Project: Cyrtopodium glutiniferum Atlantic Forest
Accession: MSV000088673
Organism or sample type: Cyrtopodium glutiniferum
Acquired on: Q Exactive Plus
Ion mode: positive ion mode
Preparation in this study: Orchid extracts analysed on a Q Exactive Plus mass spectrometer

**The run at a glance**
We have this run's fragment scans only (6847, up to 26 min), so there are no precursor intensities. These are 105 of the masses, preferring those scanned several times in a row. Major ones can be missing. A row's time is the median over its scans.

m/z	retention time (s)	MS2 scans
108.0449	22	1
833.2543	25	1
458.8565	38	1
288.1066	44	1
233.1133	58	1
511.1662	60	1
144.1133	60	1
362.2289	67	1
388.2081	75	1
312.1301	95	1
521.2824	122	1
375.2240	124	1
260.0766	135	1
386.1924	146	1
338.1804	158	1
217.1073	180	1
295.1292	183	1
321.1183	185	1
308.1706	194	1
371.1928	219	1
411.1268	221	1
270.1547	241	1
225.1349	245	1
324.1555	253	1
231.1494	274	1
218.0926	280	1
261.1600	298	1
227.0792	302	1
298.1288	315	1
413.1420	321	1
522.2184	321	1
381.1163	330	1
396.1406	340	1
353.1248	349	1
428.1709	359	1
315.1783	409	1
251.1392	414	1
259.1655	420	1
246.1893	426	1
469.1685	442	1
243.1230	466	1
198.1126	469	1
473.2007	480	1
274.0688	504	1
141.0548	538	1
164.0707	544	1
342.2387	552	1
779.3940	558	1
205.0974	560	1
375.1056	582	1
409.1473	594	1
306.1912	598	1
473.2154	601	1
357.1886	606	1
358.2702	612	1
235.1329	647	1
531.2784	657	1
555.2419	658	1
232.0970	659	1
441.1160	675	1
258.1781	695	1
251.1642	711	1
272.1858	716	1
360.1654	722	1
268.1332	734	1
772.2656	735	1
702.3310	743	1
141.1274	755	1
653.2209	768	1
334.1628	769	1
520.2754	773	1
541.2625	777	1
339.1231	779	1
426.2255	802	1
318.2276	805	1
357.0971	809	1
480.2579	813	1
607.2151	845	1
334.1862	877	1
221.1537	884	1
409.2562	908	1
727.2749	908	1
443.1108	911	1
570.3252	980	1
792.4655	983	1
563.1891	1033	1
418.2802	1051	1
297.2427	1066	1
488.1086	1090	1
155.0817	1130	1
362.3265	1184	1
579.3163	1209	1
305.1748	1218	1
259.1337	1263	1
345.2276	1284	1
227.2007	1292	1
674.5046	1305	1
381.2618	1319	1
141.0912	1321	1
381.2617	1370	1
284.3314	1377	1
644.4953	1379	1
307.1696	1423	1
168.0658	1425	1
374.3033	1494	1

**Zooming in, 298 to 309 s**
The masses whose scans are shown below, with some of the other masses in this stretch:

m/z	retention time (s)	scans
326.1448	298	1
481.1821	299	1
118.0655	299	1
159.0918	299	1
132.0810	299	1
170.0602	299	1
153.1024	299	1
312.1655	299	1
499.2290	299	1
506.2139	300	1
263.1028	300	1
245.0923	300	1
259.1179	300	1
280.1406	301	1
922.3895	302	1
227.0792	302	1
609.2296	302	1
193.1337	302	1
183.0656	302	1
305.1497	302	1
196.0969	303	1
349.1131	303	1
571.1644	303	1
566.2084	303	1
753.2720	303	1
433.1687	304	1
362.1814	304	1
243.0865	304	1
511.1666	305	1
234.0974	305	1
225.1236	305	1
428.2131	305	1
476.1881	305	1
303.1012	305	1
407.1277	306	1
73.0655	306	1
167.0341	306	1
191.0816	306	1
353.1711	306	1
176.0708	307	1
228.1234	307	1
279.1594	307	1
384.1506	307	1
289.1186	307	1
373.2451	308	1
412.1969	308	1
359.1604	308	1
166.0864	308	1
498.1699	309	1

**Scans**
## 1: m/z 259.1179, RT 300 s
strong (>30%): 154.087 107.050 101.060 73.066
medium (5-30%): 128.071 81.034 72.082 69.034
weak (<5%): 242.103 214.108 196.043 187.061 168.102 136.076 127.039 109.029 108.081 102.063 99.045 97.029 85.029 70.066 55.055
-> The ion is C12H19O6+. Another ion of the same compound would help confirm this.
Peak formulas, by exact mass: m/z 187.061 C8H11O5+ loss of C4H8O; m/z 127.039 C6H7O3+ loss of C6H12O3; m/z 107.050 C7H7O+ loss of C5H12O5; m/z 101.060 C5H9O2+ loss of C7H10O4; m/z 99.045 C5H7O2+ loss of C7H12O4; m/z 97.029 C5H5O2+ loss of C7H14O4; m/z 81.034 C5H5O+ loss of C7H14O5; m/z 73.066 C4H9O+ loss of C8H10O5; m/z 69.034 C4H5O+ loss of C8H14O5; m/z 55.055 C4H7+

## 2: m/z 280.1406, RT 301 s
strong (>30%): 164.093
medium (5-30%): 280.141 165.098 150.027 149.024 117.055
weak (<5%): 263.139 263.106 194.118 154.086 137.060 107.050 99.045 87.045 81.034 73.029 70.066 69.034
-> Likely formula C12H17N5O3 ([M+H]+, ion C12H18N5O3+). Class: Purine nucleosides.
Peak formulas, by exact mass: m/z 280.141 precursor; m/z 164.093 C7H10N5+ loss of C5H8O3; m/z 149.024 C8H5O3+ loss of C4H13N5; m/z 117.055 C5H9O3+ loss of C7H9N5; m/z 99.045 C5H7O2+ loss of C7H11N5O

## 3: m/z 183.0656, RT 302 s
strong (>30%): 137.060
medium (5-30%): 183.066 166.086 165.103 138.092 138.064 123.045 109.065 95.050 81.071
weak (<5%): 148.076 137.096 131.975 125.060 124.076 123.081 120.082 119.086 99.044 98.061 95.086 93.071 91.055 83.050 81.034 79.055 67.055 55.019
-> Likely formula C9H10O4 ([M+H]+, ion C9H11O4+).
Peak formulas, by exact mass: m/z 183.066 precursor; m/z 137.060 C8H9O2+ loss of CH2O2; m/z 123.045 C7H7O2+ loss of C2H4O2; m/z 109.065 C7H9O+ loss of C2H2O3; m/z 95.050 C6H7O+ loss of C3H4O3; m/z 81.071 C6H9+ loss of C3H2O4

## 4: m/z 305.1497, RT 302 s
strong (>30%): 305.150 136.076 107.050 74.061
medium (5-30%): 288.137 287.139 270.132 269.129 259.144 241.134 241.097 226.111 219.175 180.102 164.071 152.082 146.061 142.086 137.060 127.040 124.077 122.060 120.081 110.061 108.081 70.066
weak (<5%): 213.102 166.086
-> The ion is C16H21N2O4+.
Peak formulas, by exact mass: m/z 305.150 precursor; m/z 269.129 C16H17N2O2+ loss of 2 H2O; m/z 241.134 C15H17N2O+ loss of CH2O2 + H2O; m/z 213.102 C13H13N2O+ loss of C3H8O3; m/z 180.102 C10H14NO2+ loss of C6H7NO2; m/z 166.086 C9H12NO2+ loss of C7H9NO2; m/z 164.071 C9H10NO2+ loss of C7H11NO2; m/z 146.061 C9H8NO+ loss of C7H13NO3; m/z 142.086 C7H12NO2+ loss of C9H9NO2; m/z 137.060 C8H9O2+ loss of C8H12N2O2; m/z 136.076 C8H10NO+ loss of C8H11NO3; m/z 127.040 C6H7O3+ loss of C10H14N2O; m/z 124.077 C7H10NO+ loss of C9H11NO3; m/z 122.060 C7H8NO+ loss of C9H13NO3; m/z 120.081 C8H10N+ loss of C8H11NO4; m/z 110.061 C6H8NO+ loss of C10H13NO3; m/z 108.081 C7H10N+ loss of C9H11NO4; m/z 107.050 C7H7O+ loss of C9H14N2O3; m/z 74.061 C3H8NO+; m/z 70.066 C4H8N+

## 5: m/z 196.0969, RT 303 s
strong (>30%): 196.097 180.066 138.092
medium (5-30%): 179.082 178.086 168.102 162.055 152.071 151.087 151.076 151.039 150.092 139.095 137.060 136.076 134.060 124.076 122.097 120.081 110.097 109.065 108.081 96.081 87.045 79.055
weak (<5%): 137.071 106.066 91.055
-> Likely formula C10H13NO3 ([M+H]+, ion C10H14NO3+).
Peak formulas, by exact mass: m/z 196.097 precursor; m/z 180.066 C9H10NO3+ loss of CH4; m/z 178.086 C10H12NO2+ loss of H2O; m/z 168.102 C9H14NO2+ loss of CO; m/z 162.055 C9H8NO2+; m/z 152.071 C8H10NO2+ loss of C2H4O; m/z 151.076 C9H11O2+ loss of CH3NO; m/z 151.039 C8H7O3+ loss of C2H7N; m/z 150.092 C9H12NO+ loss of CH2O2; m/z 138.092 C8H12NO+ loss of C2H2O2; m/z 137.060 C8H9O2+ loss of C2H5NO; m/z 136.076 C8H10NO+ loss of C2H4O2; m/z 134.060 C8H8NO+ loss of C2H6O2; m/z 124.076 C7H10NO+ loss of C3H4O2; m/z 122.097 C8H12N+ loss of C2H2O3; m/z 120.081 C8H10N+ loss of C2H4O3; m/z 110.097 C7H12N+ loss of C3H2O3; m/z 109.065 C7H9O+ loss of C3H5NO2; m/z 108.081 C7H10N+ loss of C3H4O3; m/z 106.066 C7H8N+ loss of C3H6O3; m/z 96.081 C6H10N+ loss of C4H4O3; m/z 91.055 C7H7+ loss of C3H7NO3; m/z 87.045 C4H7O2+ loss of C6H7NO; m/z 79.055 C6H7+ loss of C4H7NO3

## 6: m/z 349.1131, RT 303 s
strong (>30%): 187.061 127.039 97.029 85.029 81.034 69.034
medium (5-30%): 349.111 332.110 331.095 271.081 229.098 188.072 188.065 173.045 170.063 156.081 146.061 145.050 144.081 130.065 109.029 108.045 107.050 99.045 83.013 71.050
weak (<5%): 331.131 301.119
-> Tentative composition C14H21O10+.
Peak formulas, by exact mass: m/z 349.111 precursor; m/z 187.061 C8H11O5+ loss of C6H10O5; m/z 173.045 C7H9O5+ loss of C7H12O5; m/z 145.050 C6H9O4+; m/z 127.039 C6H7O3+; m/z 109.029 C6H5O2+; m/z 107.050 C7H7O+; m/z 99.045 C5H7O2+; m/z 97.029 C5H5O2+; m/z 85.029 C4H5O2+; m/z 83.013 C4H3O2+; m/z 81.034 C5H5O+; m/z 71.050 C4H7O+; m/z 69.034 C4H5O+

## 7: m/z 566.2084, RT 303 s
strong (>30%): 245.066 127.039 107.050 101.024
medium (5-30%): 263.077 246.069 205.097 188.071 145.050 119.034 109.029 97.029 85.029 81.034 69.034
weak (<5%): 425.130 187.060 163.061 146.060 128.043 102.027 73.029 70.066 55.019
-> Likely formula C23H32O15 ([M+NH4]+, ion C23H36NO15+). Class: Saccharolipids.
Peak formulas, by exact mass: m/z 263.077 C10H15O8+; m/z 245.066 C10H13O7+; m/z 188.071 C11H10NO2+; m/z 145.050 C6H9O4+; m/z 127.039 C6H7O3+; m/z 119.034 C4H7O4+; m/z 109.029 C6H5O2+; m/z 107.050 C7H7O+; m/z 101.024 C4H5O3+; m/z 97.029 C5H5O2+; m/z 85.029 C4H5O2+; m/z 81.034 C5H5O+; m/z 69.034 C4H5O+

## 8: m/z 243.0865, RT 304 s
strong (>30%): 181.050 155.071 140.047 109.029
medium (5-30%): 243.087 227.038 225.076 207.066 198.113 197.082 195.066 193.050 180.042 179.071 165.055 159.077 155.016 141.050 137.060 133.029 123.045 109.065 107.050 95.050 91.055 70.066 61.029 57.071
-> Likely formula C11H14O6 ([M+H]+, ion C11H15O6+).
Peak formulas, by exact mass: m/z 243.087 precursor; m/z 225.076 C11H13O5+ loss of H2O; m/z 207.066 C11H11O4+ loss of 2 H2O; m/z 197.082 C10H13O4+ loss of CH2O2; m/z 195.066 C10H11O4+ loss of CH4O2; m/z 193.050 C10H9O4+; m/z 181.050 C9H9O4+ loss of C2H6O2; m/z 180.042 C9H8O4+•; m/z 179.071 C10H11O3+ loss of CH2O2 + H2O; m/z 165.055 C9H9O3+ loss of C2H6O3; m/z 155.071 C8H11O3+ loss of C3H4O3; m/z 140.047 C7H8O3+•; m/z 137.060 C8H9O2+ loss of C3H6O4; m/z 133.029 C8H5O2+; m/z 123.045 C7H7O2+ loss of C4H8O4; m/z 109.065 C7H9O+ loss of C4H6O5; m/z 109.029 C6H5O2+ loss of C5H10O4; m/z 107.050 C7H7O+ loss of C4H8O5; m/z 95.050 C6H7O+ loss of C5H8O5; m/z 91.055 C7H7+ loss of C4H8O6; m/z 61.029 C2H5O2+ loss of C9H10O4; m/z 57.071 C4H9+ loss of C7H6O6
Ranked candidates for C11H14O6 [M+H]+: 2,3-dihydroxy-1-(4-hydroxy-3,5-dimethoxyphenyl)propan-1-one, COc1cc(C(=O)C(O)CO)cc(OC)c1O, p=0.26; methyl 2-hydroxy-2-(4-hydroxy-3,5-dimethoxyphenyl)acetate, COC(=O)C(O)c1cc(OC)c(O)c(OC)c1, p=0.04; something else, p=0.70

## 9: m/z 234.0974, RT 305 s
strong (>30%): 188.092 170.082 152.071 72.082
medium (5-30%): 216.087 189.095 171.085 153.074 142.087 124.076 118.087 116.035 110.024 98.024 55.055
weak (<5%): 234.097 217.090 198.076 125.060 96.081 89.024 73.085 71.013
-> Tentatively CC(C)C(NC(=O)C(O)CC(=O)O)C(=O)O or a related isomer (C9H15NO6, [M+H]+).
Peak formulas, by exact mass: m/z 234.097 precursor; m/z 216.087 C9H14NO5+ loss of H2O; m/z 188.092 C8H14NO4+ loss of CH2O2; m/z 170.082 C8H12NO3+ loss of CH2O2 + H2O; m/z 152.071 C8H10NO2+; m/z 142.087 C7H12NO2+ loss of C2H4O4; m/z 124.076 C7H10NO+ loss of C2H6O5; m/z 118.087 C5H12NO2+ loss of C4H4O4; m/z 116.035 C4H6NO3+ loss of C5H10O3; m/z 110.024 C5H4NO2+; m/z 98.024 C4H4NO2+ loss of C5H12O4; m/z 89.024 C3H5O3+ loss of C6H11NO3; m/z 72.082 C4H10N+ loss of C5H6O6; m/z 55.055 C4H7+ loss of C5H9NO6
Ranked candidates for C9H15NO6 [M+H]+: CC(C)C(NC(=O)C(O)CC(=O)O)C(=O)O, p=0.49; CC(C)C(NC(=O)CC(O)C(=O)O)C(=O)O, p=0.15; something else, p=0.36

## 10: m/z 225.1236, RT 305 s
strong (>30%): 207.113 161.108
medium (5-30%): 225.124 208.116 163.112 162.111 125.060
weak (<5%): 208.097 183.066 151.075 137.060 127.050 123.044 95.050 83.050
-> Likely formula C11H16N2O3 ([M+H]+, ion C11H17N2O3+).
Peak formulas, by exact mass: m/z 225.124 precursor; m/z 207.113 C11H15N2O2+ loss of H2O; m/z 161.108 C10H13N2+ loss of CH2O2 + H2O; m/z 125.060 C7H9O2+ loss of C4H8N2O

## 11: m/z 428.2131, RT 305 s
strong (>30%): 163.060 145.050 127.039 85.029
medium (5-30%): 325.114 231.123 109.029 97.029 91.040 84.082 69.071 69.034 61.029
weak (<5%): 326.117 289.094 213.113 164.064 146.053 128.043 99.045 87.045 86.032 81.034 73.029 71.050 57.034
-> Likely formula C17H30O11 ([M+NH4]+, ion C17H34NO11+). Class: Fatty Acyls.
Peak formulas, by exact mass: m/z 325.114 C12H21O10+ loss of C5H13NO; m/z 231.123 C11H19O5+ loss of C6H15NO6; m/z 163.060 C6H11O5+; m/z 145.050 C6H9O4+; m/z 127.039 C6H7O3+; m/z 109.029 C6H5O2+; m/z 99.045 C5H7O2+; m/z 97.029 C5H5O2+; m/z 91.040 C3H7O3+; m/z 85.029 C4H5O2+; m/z 69.071 C5H9+; m/z 69.034 C4H5O+; m/z 61.029 C2H5O2+
Ranked candidates for C17H30O11 [M+NH4]+: CC(C)=CCOC1OC(COC2OC(CO)C(O)C(O)C2O)C(O)C(O)C1O, p=0.35; Lentztrehalose B, CC(C)=CCOC1C(CO)OC(OC2OC(CO)C(O)C(O)C2O)C(O)C1O, p=0.03; something else, p=0.62

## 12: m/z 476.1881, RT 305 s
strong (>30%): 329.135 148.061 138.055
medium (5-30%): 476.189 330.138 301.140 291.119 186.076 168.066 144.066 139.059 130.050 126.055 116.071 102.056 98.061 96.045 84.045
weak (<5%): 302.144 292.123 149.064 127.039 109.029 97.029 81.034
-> Formula C19H29N3O11, ion [M+H]+. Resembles (anNAM)-Ae (CC(=O)NC1C2OCC(O2)C(O)C1OC(C)C(=O)NC(C)C(=O)NC(CCC(=O)O)C(=O)O) but not peak for peak; possibly an isomer. Compound class: Organic acids and derivatives > Carboxylic acids and derivatives.
Peak formulas, by exact mass: m/z 476.189 precursor; m/z 329.135 C14H21N2O7+ loss of C5H9NO4; m/z 301.140 C13H21N2O6+ loss of C6H9NO5; m/z 186.076 C8H12NO4+; m/z 168.066 C8H10NO3+; m/z 148.061 C5H10NO4+; m/z 144.066 C6H10NO3+; m/z 138.055 C7H8NO2+; m/z 130.050 C5H8NO3+; m/z 126.055 C6H8NO2+; m/z 116.071 C5H10NO2+; m/z 102.056 C4H8NO2+; m/z 98.061 C5H8NO+

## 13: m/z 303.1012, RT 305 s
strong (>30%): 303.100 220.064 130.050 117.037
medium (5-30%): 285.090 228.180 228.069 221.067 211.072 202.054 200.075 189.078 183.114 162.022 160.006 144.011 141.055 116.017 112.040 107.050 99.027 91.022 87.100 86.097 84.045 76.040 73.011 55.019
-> Neutral losses: C2H5NO2 to 228.069. Formula candidates: C12H19N2O5S+ 0.88. Top candidate: [M+H]+ of C12H18N2O5S. Under C12H19N2O5S+: assigned ions: 228.069 C10H14NO3S+, 220.064 C8H14NO4S+, 211.072 C9H11N2O4+, 202.054 C8H12NO3S+, 200.075 C9H14NO2S+, 183.114 C9H15N2O2+, 160.006 C5H6NO3S+, 144.011 C5H6NO2S+, 141.055 C7H9O3+, 130.050 C5H8NO3+, 117.037 C5H9OS+, 116.017 C4H6NOS+, 112.040 C5H6NO2+, 107.050 C7H7O+, 99.027 C5H7S+, 91.022 C3H7OS+, 86.097 C5H12N+, 84.045 C4H6NO+, 76.040 C2H6NO2+, 73.011 C3H5S+, 55.019 C3H3O+. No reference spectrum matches.

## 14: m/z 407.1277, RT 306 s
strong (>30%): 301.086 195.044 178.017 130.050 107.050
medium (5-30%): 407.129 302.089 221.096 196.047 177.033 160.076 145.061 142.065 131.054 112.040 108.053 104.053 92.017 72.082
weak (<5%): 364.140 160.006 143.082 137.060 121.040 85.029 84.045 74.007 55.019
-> Likely formula C19H22N2O6S ([M+H]+, ion C19H23N2O6S+). Class: Carboxylic acids and derivatives.
Peak formulas, by exact mass: m/z 407.129 precursor; m/z 301.086 C12H17N2O5S+ loss of C7H6O; m/z 221.096 C8H17N2O3S+ loss of C11H6O3; m/z 195.044 C5H11N2O4S+; m/z 178.017 C5H8NO4S+; m/z 177.033 C5H9N2O3S+; m/z 160.076 C10H10NO+; m/z 145.061 C5H9N2O3+; m/z 142.065 C10H8N+; m/z 130.050 C5H8NO3+; m/z 112.040 C5H6NO2+; m/z 107.050 C7H7O+; m/z 104.053 C4H10NS+; m/z 92.017 C2H6NOS+; m/z 74.007 C2H4NS+; m/z 72.082 C4H10N+

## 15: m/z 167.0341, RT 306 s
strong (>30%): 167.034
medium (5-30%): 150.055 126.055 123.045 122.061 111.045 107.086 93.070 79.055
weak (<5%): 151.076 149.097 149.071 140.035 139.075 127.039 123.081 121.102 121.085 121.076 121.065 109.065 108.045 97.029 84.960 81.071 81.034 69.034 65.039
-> Likely formula C8H6O4 ([M+H]+, ion C8H7O4+).

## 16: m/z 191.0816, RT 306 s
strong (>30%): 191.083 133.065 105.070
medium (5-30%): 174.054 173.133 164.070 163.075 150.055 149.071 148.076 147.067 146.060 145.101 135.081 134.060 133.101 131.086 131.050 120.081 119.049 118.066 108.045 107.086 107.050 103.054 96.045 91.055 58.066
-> The ion is C10H11N2O2+.
Peak formulas, by exact mass: m/z 191.083 precursor; m/z 164.070 C9H10NO2+ loss of HCN; m/z 150.055 C8H8NO2+ loss of C2H3N; m/z 149.071 C8H9N2O+ loss of C2H2O; m/z 148.076 C9H10NO+ loss of HNCO; m/z 146.060 C9H8NO+ loss of CH3NO; m/z 135.081 C9H11O+ loss of CN2O; m/z 134.060 C8H8NO+ loss of C2H3NO; m/z 133.065 C9H9O+ loss of CH2N2O; m/z 131.050 C9H7O+ loss of CH4N2O; m/z 120.081 C8H10N+ loss of C2HNO2; m/z 119.049 C8H7O+ loss of C2H4N2O; m/z 118.066 C8H8N+ loss of C2H3NO2; m/z 108.045 C6H6NO+ loss of C4H5NO; m/z 107.086 C8H11+ loss of C2N2O2; m/z 107.050 C7H7O+ loss of C3H4N2O; m/z 105.070 C8H9+ loss of C2H2N2O2; m/z 103.054 C8H7+ loss of C2H4N2O2; m/z 96.045 C5H6NO+ loss of C5H5NO; m/z 91.055 C7H7+ loss of C3H4N2O2

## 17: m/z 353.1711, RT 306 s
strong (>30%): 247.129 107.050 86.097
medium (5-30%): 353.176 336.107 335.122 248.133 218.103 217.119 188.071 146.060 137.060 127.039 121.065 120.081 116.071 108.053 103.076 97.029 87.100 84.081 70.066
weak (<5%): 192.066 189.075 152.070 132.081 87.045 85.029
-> Tentative composition C17H25N2O6+.
Peak formulas, by exact mass: m/z 353.176 precursor; m/z 247.129 C10H19N2O5+ loss of C7H6O; m/z 218.103 C9H16NO5+ loss of C8H9NO; m/z 217.119 C9H17N2O4+ loss of C8H8O2; m/z 192.066 C10H10NO3+ loss of C7H15NO3; m/z 188.071 C11H10NO2+ loss of C6H15NO4; m/z 146.060 C9H8NO+; m/z 137.060 C8H9O2+; m/z 127.039 C6H7O3+; m/z 121.065 C8H9O+; m/z 120.081 C8H10N+; m/z 116.071 C5H10NO2+; m/z 107.050 C7H7O+; m/z 103.076 C5H11O2+; m/z 97.029 C5H5O2+; m/z 86.097 C5H12N+; m/z 84.081 C5H10N+; m/z 70.066 C4H8N+

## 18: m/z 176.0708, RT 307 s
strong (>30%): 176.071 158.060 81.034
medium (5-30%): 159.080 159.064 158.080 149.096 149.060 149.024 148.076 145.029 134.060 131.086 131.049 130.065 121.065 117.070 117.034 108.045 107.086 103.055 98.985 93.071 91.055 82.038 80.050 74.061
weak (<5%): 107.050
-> The ion is C10H10NO2+. May be an in-source fragment.
Peak formulas, by exact mass: m/z 176.071 precursor; m/z 158.060 C10H8NO+ loss of H2O; m/z 149.060 C9H9O2+ loss of HCN; m/z 148.076 C9H10NO+ loss of CO; m/z 145.029 C9H5O2+ loss of CH5N; m/z 134.060 C8H8NO+ loss of C2H2O; m/z 131.049 C9H7O+ loss of CH3NO; m/z 130.065 C9H8N+ loss of CH2O2; m/z 121.065 C8H9O+ loss of C2HNO; m/z 117.070 C9H9+ loss of CHNO2; m/z 117.034 C8H5O+ loss of C2H5NO; m/z 108.045 C6H6NO+ loss of C4H4O; m/z 107.050 C7H7O+ loss of C3H3NO; m/z 103.055 C8H7+ loss of C2H3NO2; m/z 93.071 C7H9+ loss of C3HNO2; m/z 91.055 C7H7+ loss of C3H3NO2; m/z 81.034 C5H5O+ loss of C5H5NO; m/z 80.050 C5H6N+ loss of C5H4O2

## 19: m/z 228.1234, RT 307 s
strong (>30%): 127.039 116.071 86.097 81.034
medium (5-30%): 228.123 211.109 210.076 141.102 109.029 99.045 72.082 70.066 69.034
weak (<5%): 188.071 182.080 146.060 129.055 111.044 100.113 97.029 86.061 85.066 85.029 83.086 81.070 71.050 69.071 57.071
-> Likely formula C11H17NO4 ([M+H]+, ion C11H18NO4+). Class: Carboxylic acids and derivatives.
Peak formulas, by exact mass: m/z 228.123 precursor; m/z 146.060 C9H8NO+; m/z 129.055 C6H9O3+ loss of C5H9NO; m/z 127.039 C6H7O3+ loss of C5H11NO; m/z 116.071 C5H10NO2+ loss of C6H8O2; m/z 109.029 C6H5O2+ loss of C5H13NO2; m/z 99.045 C5H7O2+ loss of C6H11NO2; m/z 86.097 C5H12N+ loss of C6H6O4; m/z 86.061 C4H8NO+ loss of C7H10O3; m/z 85.066 C5H9O+ loss of C6H9NO3; m/z 81.034 C5H5O+ loss of C6H13NO3; m/z 72.082 C4H10N+ loss of C7H8O4; m/z 71.050 C4H7O+ loss of C7H11NO3; m/z 70.066 C4H8N+ loss of C7H10O4; m/z 69.034 C4H5O+ loss of C7H13NO3

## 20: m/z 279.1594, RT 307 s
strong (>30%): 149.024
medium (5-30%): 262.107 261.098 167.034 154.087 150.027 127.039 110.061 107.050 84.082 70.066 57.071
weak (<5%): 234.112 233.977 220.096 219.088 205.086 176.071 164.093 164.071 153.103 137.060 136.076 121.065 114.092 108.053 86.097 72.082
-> Likely formula C16H22O4 ([M+H]+, ion C16H23O4+). Class: Benzene and substituted derivatives.
Peak formulas, by exact mass: m/z 167.034 C8H7O4+ loss of C8H16; m/z 149.024 C8H5O3+ loss of C8H18O; m/z 137.060 C8H9O2+ loss of C8H14O2; m/z 127.039 C6H7O3+ loss of C10H16O; m/z 107.050 C7H7O+ loss of C9H16O3; m/z 57.071 C4H9+
Ranked candidates for C16H22O4 [M+H]+: Dibutyl phthalate, CCCCOC(=O)c1ccccc1C(=O)OCCCC, p=0.25; Octyl hydrogen phthalate, CCCCCCCCOC(=O)c1ccccc1C(=O)O, p=0.08; Diisobutyl phthalate, CC(C)COC(=O)c1ccccc1C(=O)OCC(C)C, p=0.05; Butyl isobutyl phthalate, CCCCOC(=O)c1ccccc1C(=O)OCC(C)C, p=0.03; something else, p=0.59

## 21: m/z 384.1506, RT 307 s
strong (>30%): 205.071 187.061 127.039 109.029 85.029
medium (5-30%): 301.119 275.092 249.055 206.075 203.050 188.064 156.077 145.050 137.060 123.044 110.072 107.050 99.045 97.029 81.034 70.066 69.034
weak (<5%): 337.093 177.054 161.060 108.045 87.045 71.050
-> Likely formula C14H22O11 ([M+NH4]+, ion C14H26NO11+).
Peak formulas, by exact mass: m/z 205.071 C8H13O6+ loss of C6H13NO5; m/z 187.061 C8H11O5+ loss of C6H15NO6; m/z 145.050 C6H9O4+; m/z 137.060 C8H9O2+; m/z 127.039 C6H7O3+; m/z 123.044 C7H7O2+; m/z 109.029 C6H5O2+; m/z 107.050 C7H7O+; m/z 99.045 C5H7O2+; m/z 97.029 C5H5O2+; m/z 85.029 C4H5O2+; m/z 81.034 C5H5O+; m/z 69.034 C4H5O+

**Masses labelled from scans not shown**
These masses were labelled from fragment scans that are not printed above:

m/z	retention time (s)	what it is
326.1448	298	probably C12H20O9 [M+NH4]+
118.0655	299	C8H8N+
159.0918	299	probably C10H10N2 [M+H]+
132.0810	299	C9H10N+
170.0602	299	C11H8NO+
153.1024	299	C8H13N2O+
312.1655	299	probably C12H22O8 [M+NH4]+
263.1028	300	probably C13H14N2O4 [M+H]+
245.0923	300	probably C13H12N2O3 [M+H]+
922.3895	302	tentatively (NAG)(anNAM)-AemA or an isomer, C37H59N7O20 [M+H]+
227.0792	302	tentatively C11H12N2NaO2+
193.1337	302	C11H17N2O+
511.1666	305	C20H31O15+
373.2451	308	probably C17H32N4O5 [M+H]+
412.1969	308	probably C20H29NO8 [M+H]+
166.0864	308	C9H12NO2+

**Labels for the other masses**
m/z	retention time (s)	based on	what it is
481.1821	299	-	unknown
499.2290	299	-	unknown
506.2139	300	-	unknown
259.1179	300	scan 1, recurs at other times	probably C12H19O6+ (perhaps background, or a peak's tail)
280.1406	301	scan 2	probably C12H17N5O3 [M+H]+
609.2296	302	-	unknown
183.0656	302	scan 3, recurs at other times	probably C9H10O4 [M+H]+ (perhaps background, or a peak's tail)
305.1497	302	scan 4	C16H21N2O4+
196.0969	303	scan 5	probably C10H13NO3 [M+H]+
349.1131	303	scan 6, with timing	probably [M+H-H2O]+ of the molecule that gives 384.1506 (C14H22O11)
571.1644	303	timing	probably [M+Na]+ of the molecule that gives 566.2084 (C23H32O15)
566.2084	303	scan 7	probably C23H32O15 [M+NH4]+
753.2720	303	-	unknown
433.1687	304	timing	probably [M+Na]+ of the molecule that gives 428.2131 (C17H30O11)
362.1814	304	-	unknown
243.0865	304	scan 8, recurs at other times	probably C11H14O6 [M+H]+ (perhaps background, or a peak's tail)
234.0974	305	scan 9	tentatively CC(C)C(NC(=O)C(O)CC(=O)O)C(=O)O or an isomer, C9H15NO6 [M+H]+
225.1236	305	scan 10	probably C11H16N2O3 [M+H]+
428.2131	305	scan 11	probably C17H30O11 [M+NH4]+
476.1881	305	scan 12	tentatively (anNAM)-Ae or an isomer, C19H29N3O11 [M+H]+
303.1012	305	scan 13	unknown
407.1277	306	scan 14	probably C19H22N2O6S [M+H]+
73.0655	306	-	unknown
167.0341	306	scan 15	probably C8H6O4 [M+H]+
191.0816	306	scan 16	C10H11N2O2+
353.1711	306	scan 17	tentatively C17H25N2O6+
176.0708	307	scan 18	C10H10NO2+
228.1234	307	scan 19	probably C11H17NO4 [M+H]+
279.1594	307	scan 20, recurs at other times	probably C16H22O4 [M+H]+ (perhaps background, or a peak's tail)
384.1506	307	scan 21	probably C14H22O11 [M+NH4]+
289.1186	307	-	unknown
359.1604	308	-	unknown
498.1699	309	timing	probably [M+Na]+ of the molecule that gives 476.1881 (tentatively (anNAM)-Ae or an isomer)

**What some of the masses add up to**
- At 303 s, 2 masses probably come from one molecule, C23H32O15: 566.2084 [M+NH4]+ and 571.1644 [M+Na]+.
- At 305 s, 2 masses probably come from one molecule, C17H30O11: 428.2131 [M+NH4]+ and 433.1687 [M+Na]+.
- At 305 s, 2 masses probably come from one molecule, tentatively (anNAM)-Ae or an isomer (C19H29N3O11): 476.1881 [M+H]+ and 498.1699 [M+Na]+.
- At 307 s, 2 masses probably come from one molecule, C14H22O11: 384.1506 [M+NH4]+ and 349.1131 [M+H-H2O]+.